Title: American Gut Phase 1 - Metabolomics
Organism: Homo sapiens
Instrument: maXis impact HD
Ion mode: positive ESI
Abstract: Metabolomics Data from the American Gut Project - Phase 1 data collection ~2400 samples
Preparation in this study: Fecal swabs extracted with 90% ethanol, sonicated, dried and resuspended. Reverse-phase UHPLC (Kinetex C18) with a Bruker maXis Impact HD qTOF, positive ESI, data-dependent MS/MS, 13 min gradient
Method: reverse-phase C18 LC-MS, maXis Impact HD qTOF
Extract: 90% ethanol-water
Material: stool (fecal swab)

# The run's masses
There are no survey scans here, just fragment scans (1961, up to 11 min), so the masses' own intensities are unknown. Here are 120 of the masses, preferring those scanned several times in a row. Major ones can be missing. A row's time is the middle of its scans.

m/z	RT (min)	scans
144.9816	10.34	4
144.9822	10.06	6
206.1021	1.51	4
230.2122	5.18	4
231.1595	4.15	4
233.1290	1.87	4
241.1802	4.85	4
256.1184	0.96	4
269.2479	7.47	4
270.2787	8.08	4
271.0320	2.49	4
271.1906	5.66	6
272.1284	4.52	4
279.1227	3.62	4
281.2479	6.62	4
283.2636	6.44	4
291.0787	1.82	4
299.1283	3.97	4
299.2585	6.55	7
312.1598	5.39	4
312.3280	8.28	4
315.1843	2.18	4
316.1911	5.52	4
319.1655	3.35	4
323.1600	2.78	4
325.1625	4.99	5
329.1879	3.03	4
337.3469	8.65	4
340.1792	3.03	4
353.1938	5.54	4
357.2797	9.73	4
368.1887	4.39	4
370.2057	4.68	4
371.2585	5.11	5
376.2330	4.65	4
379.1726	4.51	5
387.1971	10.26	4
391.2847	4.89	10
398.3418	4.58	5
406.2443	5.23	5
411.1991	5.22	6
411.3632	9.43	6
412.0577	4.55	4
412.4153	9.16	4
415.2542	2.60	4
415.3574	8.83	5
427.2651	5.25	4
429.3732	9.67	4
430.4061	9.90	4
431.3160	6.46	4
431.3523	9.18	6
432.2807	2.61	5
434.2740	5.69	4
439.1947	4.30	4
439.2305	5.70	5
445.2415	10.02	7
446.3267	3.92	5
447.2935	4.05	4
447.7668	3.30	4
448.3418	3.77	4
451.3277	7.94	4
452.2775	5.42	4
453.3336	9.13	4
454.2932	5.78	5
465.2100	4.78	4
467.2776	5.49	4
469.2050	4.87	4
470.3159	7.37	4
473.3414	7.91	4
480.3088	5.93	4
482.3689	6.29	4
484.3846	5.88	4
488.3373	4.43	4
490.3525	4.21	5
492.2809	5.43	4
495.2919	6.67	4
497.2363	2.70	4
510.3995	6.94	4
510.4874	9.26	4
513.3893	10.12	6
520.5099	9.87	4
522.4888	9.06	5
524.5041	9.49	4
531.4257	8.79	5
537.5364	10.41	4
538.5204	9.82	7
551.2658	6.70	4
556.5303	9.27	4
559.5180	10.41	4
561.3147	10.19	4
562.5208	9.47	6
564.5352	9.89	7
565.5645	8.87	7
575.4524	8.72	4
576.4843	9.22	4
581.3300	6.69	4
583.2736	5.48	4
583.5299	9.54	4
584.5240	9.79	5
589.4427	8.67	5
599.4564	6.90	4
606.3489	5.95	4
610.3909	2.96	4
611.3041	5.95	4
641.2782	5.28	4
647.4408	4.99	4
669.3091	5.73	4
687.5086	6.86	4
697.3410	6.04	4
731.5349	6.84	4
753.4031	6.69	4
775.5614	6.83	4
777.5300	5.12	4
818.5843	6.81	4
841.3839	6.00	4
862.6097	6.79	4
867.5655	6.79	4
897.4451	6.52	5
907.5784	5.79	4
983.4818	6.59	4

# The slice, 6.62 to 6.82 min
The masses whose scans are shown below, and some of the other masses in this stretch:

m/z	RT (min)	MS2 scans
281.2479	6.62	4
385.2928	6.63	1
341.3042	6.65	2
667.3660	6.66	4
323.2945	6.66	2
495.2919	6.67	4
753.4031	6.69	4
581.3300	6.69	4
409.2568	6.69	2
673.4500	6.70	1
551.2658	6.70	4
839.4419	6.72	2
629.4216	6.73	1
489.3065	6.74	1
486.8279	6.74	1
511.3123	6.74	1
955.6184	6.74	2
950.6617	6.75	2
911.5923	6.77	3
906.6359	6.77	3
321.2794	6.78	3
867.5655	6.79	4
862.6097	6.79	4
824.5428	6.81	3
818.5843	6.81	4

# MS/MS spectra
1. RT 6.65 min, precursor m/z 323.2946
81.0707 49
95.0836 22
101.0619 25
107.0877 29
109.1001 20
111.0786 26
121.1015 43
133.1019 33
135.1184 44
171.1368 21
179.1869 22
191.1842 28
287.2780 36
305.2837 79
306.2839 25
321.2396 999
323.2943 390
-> Ion formula C21H39O2+; adduct and structure open. A better scan would help confirm this. Much of the strong signal is not assigned to this ion.

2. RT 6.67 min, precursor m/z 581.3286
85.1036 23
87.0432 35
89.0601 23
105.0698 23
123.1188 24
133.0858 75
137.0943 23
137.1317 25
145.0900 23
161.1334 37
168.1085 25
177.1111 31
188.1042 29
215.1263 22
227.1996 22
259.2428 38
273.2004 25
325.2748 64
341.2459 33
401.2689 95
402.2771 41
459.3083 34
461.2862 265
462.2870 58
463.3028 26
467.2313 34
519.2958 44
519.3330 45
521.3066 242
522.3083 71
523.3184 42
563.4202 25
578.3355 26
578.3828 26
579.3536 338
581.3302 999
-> Best ion formula, uncertain: C29H50NaO10+. A better scan would help confirm this.

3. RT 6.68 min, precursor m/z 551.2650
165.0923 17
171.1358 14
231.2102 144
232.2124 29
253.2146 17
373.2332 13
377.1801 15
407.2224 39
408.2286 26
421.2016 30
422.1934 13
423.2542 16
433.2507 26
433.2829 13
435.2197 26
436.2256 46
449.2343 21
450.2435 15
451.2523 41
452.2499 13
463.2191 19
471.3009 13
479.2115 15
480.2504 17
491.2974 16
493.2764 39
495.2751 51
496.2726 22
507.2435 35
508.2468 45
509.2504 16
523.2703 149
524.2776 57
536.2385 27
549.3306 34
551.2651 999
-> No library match. No formula scored well. Losses from the precursor: CO to 523.2703.

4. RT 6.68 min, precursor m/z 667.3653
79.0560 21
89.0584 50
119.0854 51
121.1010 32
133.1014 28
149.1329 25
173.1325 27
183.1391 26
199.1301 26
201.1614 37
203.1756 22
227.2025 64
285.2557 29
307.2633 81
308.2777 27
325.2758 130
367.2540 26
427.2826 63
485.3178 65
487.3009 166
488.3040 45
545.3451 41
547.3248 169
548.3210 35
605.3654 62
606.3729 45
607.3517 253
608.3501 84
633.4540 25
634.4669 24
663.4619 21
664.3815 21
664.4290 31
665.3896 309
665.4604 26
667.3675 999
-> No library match. No formula scored well. Losses from the precursor: C6H12O6 to 487.3009. Small ions: 173.1325 C13H17+, 149.1329 C11H17+, 133.1014 C10H13+, 121.1010 C9H13+, 119.0854 C9H11+.

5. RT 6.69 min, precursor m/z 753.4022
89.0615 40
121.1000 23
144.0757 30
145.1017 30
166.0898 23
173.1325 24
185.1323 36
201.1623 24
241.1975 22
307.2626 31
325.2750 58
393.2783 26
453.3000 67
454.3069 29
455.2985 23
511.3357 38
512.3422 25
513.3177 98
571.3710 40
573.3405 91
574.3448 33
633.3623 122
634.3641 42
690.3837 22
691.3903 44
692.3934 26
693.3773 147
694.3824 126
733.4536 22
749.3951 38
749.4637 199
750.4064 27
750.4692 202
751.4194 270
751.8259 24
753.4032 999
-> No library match. No formula scored well. Losses from the precursor: C6H12O6 to 573.3405. Small ions: 173.1325 C13H17+, 145.1017 C11H13+.

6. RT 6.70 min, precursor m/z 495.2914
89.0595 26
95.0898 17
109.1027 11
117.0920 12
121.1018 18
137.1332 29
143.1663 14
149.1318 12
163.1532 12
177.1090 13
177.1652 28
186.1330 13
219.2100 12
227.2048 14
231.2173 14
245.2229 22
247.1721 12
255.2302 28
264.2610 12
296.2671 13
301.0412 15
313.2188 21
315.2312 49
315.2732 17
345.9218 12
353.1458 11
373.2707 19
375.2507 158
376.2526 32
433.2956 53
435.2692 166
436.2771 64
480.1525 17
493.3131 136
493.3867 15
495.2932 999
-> Best ion formula, uncertain: C25H44NaO8+. A better scan would help confirm this.

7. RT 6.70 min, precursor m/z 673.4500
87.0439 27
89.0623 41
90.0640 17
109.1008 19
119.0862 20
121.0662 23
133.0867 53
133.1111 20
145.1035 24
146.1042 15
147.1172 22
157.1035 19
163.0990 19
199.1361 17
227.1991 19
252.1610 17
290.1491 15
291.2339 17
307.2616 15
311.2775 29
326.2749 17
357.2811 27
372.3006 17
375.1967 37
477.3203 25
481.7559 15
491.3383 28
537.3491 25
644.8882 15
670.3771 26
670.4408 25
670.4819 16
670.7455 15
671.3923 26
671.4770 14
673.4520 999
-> Best ion formula, uncertain: C36H65O11+. A better scan would help confirm this.

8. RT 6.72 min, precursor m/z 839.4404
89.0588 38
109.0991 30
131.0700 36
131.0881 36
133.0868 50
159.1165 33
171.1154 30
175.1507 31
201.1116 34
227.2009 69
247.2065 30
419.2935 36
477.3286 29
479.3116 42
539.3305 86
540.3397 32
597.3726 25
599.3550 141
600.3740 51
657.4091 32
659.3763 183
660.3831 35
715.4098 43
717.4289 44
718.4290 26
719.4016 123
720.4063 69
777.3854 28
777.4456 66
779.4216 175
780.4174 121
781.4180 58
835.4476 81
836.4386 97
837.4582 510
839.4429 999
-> Best ion formula, uncertain: C41H68NaO16+. A better scan would help confirm this.

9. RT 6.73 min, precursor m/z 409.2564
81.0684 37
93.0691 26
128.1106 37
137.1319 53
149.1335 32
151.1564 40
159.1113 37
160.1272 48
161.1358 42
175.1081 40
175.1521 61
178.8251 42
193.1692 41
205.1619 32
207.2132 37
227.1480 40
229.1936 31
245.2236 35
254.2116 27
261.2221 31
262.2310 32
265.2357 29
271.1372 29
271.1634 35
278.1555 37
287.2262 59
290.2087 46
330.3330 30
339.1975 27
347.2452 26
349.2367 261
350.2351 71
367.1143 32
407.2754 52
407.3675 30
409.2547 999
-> Best ion formula, uncertain: C21H38NaO6+. A better scan would help confirm this.

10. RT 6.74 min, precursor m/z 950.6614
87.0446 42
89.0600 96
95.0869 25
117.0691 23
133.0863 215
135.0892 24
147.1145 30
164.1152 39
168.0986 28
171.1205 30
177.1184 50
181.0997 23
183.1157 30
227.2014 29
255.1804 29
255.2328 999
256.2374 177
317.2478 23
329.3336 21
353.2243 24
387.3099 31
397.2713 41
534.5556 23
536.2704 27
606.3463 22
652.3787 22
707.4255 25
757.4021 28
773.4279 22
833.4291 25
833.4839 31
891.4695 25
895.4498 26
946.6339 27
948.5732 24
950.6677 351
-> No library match. No formula scored well. Small ions: 133.0863 C6H13O3+, 89.0600 C4H9O2+. Often a marker: 133.0863 (polyethylene glycol unit); isomers are possible.

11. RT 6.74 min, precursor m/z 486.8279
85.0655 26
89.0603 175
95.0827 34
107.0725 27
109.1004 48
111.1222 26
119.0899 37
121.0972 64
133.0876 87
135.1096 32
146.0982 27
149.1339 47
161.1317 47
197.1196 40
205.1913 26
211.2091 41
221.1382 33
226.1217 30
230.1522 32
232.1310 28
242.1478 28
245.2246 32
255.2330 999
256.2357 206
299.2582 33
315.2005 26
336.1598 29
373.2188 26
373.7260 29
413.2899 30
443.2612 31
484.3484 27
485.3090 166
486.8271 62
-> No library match. No formula scored well. Small ions: 121.0972 C4H13N2O2+, 89.0603 C4H9O2+. Often a marker: 89.0603 (polyethylene glycol unit); isomers are possible.

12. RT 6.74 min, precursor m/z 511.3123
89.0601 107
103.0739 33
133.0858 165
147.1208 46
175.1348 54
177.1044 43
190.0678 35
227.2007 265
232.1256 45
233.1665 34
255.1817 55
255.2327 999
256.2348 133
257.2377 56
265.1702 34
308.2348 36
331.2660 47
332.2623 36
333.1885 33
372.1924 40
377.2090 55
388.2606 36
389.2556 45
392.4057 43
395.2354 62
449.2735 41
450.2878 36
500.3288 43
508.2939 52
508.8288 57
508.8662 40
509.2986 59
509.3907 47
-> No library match. No formula scored well. Small ions: 133.0858 C6H13O3+, 89.0601 C4H9O2+. Often a marker: 133.0858 (polyethylene glycol unit); isomers are possible.

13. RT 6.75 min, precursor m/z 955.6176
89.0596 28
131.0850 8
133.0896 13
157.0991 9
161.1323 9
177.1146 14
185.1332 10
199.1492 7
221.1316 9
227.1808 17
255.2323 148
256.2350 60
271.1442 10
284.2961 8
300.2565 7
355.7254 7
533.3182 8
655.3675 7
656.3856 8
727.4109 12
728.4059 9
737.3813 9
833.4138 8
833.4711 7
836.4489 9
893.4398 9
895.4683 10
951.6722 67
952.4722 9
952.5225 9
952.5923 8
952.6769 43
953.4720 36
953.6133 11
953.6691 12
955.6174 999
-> Ion formula C46H92NaO18+; adduct and structure open. This ion alone may not settle the call.

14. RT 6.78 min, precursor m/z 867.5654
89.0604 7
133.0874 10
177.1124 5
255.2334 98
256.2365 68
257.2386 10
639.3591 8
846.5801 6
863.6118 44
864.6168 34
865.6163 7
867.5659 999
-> Best ion formula, uncertain: C42H84NaO16+. This ion alone may not settle the call.

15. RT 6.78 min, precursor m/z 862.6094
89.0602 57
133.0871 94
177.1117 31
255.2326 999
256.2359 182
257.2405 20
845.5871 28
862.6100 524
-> Likely CCCCCCCCCCCCCC(=O)OCCOCCOCCOCCOCCOCCOCCOCCOCCOCCOCCOCCOCCOCCO or a close isomer (C42H84O16, [M+NH4]+). (p = 0.78). Likely class: Fatty Acyls.
Peak formulas, by exact mass:
- 862.6100 C42H88NO16+ precursor
- 255.2326 C16H31O2+
- 133.0871 C6H13O3+
- 89.0602 C4H9O2+

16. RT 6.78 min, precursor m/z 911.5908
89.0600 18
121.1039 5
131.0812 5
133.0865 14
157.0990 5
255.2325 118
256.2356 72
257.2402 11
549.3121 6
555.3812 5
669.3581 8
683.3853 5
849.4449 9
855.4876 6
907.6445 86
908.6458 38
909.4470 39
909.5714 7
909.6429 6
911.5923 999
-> Likely CCCCCCCCCCCCCC(=O)OCCOCCOCCOCCOCCOCCOCCOCCOCCOCCOCCOCCOCCOCCOCCO or a close isomer (C44H88O17, [M+Na]+).

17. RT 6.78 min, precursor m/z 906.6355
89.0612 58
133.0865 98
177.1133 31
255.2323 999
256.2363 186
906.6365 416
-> Elutes with scan 16, and the two masses fit one molecule, C44H88O17, as [M+Na]+ there and [M+NH4]+ here. That would make the ion C44H92NO17+.
Peak formulas, by exact mass:
- 906.6365 C44H92NO17+ precursor
- 255.2323 C16H31O2+
- 133.0865 C6H13O3+

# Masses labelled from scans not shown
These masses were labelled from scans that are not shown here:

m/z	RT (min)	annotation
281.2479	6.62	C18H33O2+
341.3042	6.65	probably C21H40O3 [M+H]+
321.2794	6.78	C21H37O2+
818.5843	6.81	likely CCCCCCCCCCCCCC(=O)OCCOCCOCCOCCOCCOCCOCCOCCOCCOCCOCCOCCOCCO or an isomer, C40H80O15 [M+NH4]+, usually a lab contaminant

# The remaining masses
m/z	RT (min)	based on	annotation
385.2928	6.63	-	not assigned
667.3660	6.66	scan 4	not assigned
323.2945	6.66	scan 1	probably C21H39O2+ (the spectrum may be mixed)
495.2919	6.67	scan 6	tentatively C25H44NaO8+
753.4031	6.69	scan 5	not assigned
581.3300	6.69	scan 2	tentatively C29H50NaO10+
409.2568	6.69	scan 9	tentatively C21H38NaO6+
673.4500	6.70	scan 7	tentatively C36H65O11+
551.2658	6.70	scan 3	not assigned
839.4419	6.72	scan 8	tentatively C41H68NaO16+
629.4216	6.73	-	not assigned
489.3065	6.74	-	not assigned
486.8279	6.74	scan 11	not assigned
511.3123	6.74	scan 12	not assigned
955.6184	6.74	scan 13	probably C46H92NaO18+
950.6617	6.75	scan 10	not assigned
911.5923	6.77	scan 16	likely CCCCCCCCCCCCCC(=O)OCCOCCOCCOCCOCCOCCOCCOCCOCCOCCOCCOCCOCCOCCOCCO or an isomer, C44H88O17 [M+Na]+, usually a lab contaminant
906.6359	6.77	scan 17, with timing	probably [M+NH4]+ of the molecule that gives 911.5923 (C44H88O17), usually a lab contaminant
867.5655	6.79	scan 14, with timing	probably [M+Na]+ of the molecule that gives 862.6097 (C42H84O16), usually a lab contaminant
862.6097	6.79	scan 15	likely CCCCCCCCCCCCCC(=O)OCCOCCOCCOCCOCCOCCOCCOCCOCCOCCOCCOCCOCCOCCO or an isomer, C42H84O16 [M+NH4]+, usually a lab contaminant
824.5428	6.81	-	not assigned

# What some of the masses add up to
- At 6.77 min, 2 masses probably come from one molecule, likely CCCCCCCCCCCCCC(=O)OCCOCCOCCOCCOCCOCCOCCOCCOCCOCCOCCOCCOCCOCCOCCO or an isomer (C44H88O17), usually a lab contaminant: 911.5923 [M+Na]+ and 906.6359 [M+NH4]+.
- At 6.79 min, 2 masses probably come from one molecule, likely CCCCCCCCCCCCCC(=O)OCCOCCOCCOCCOCCOCCOCCOCCOCCOCCOCCOCCOCCOCCO or an isomer (C42H84O16), usually a lab contaminant: 862.6097 [M+NH4]+ and 867.5655 [M+Na]+.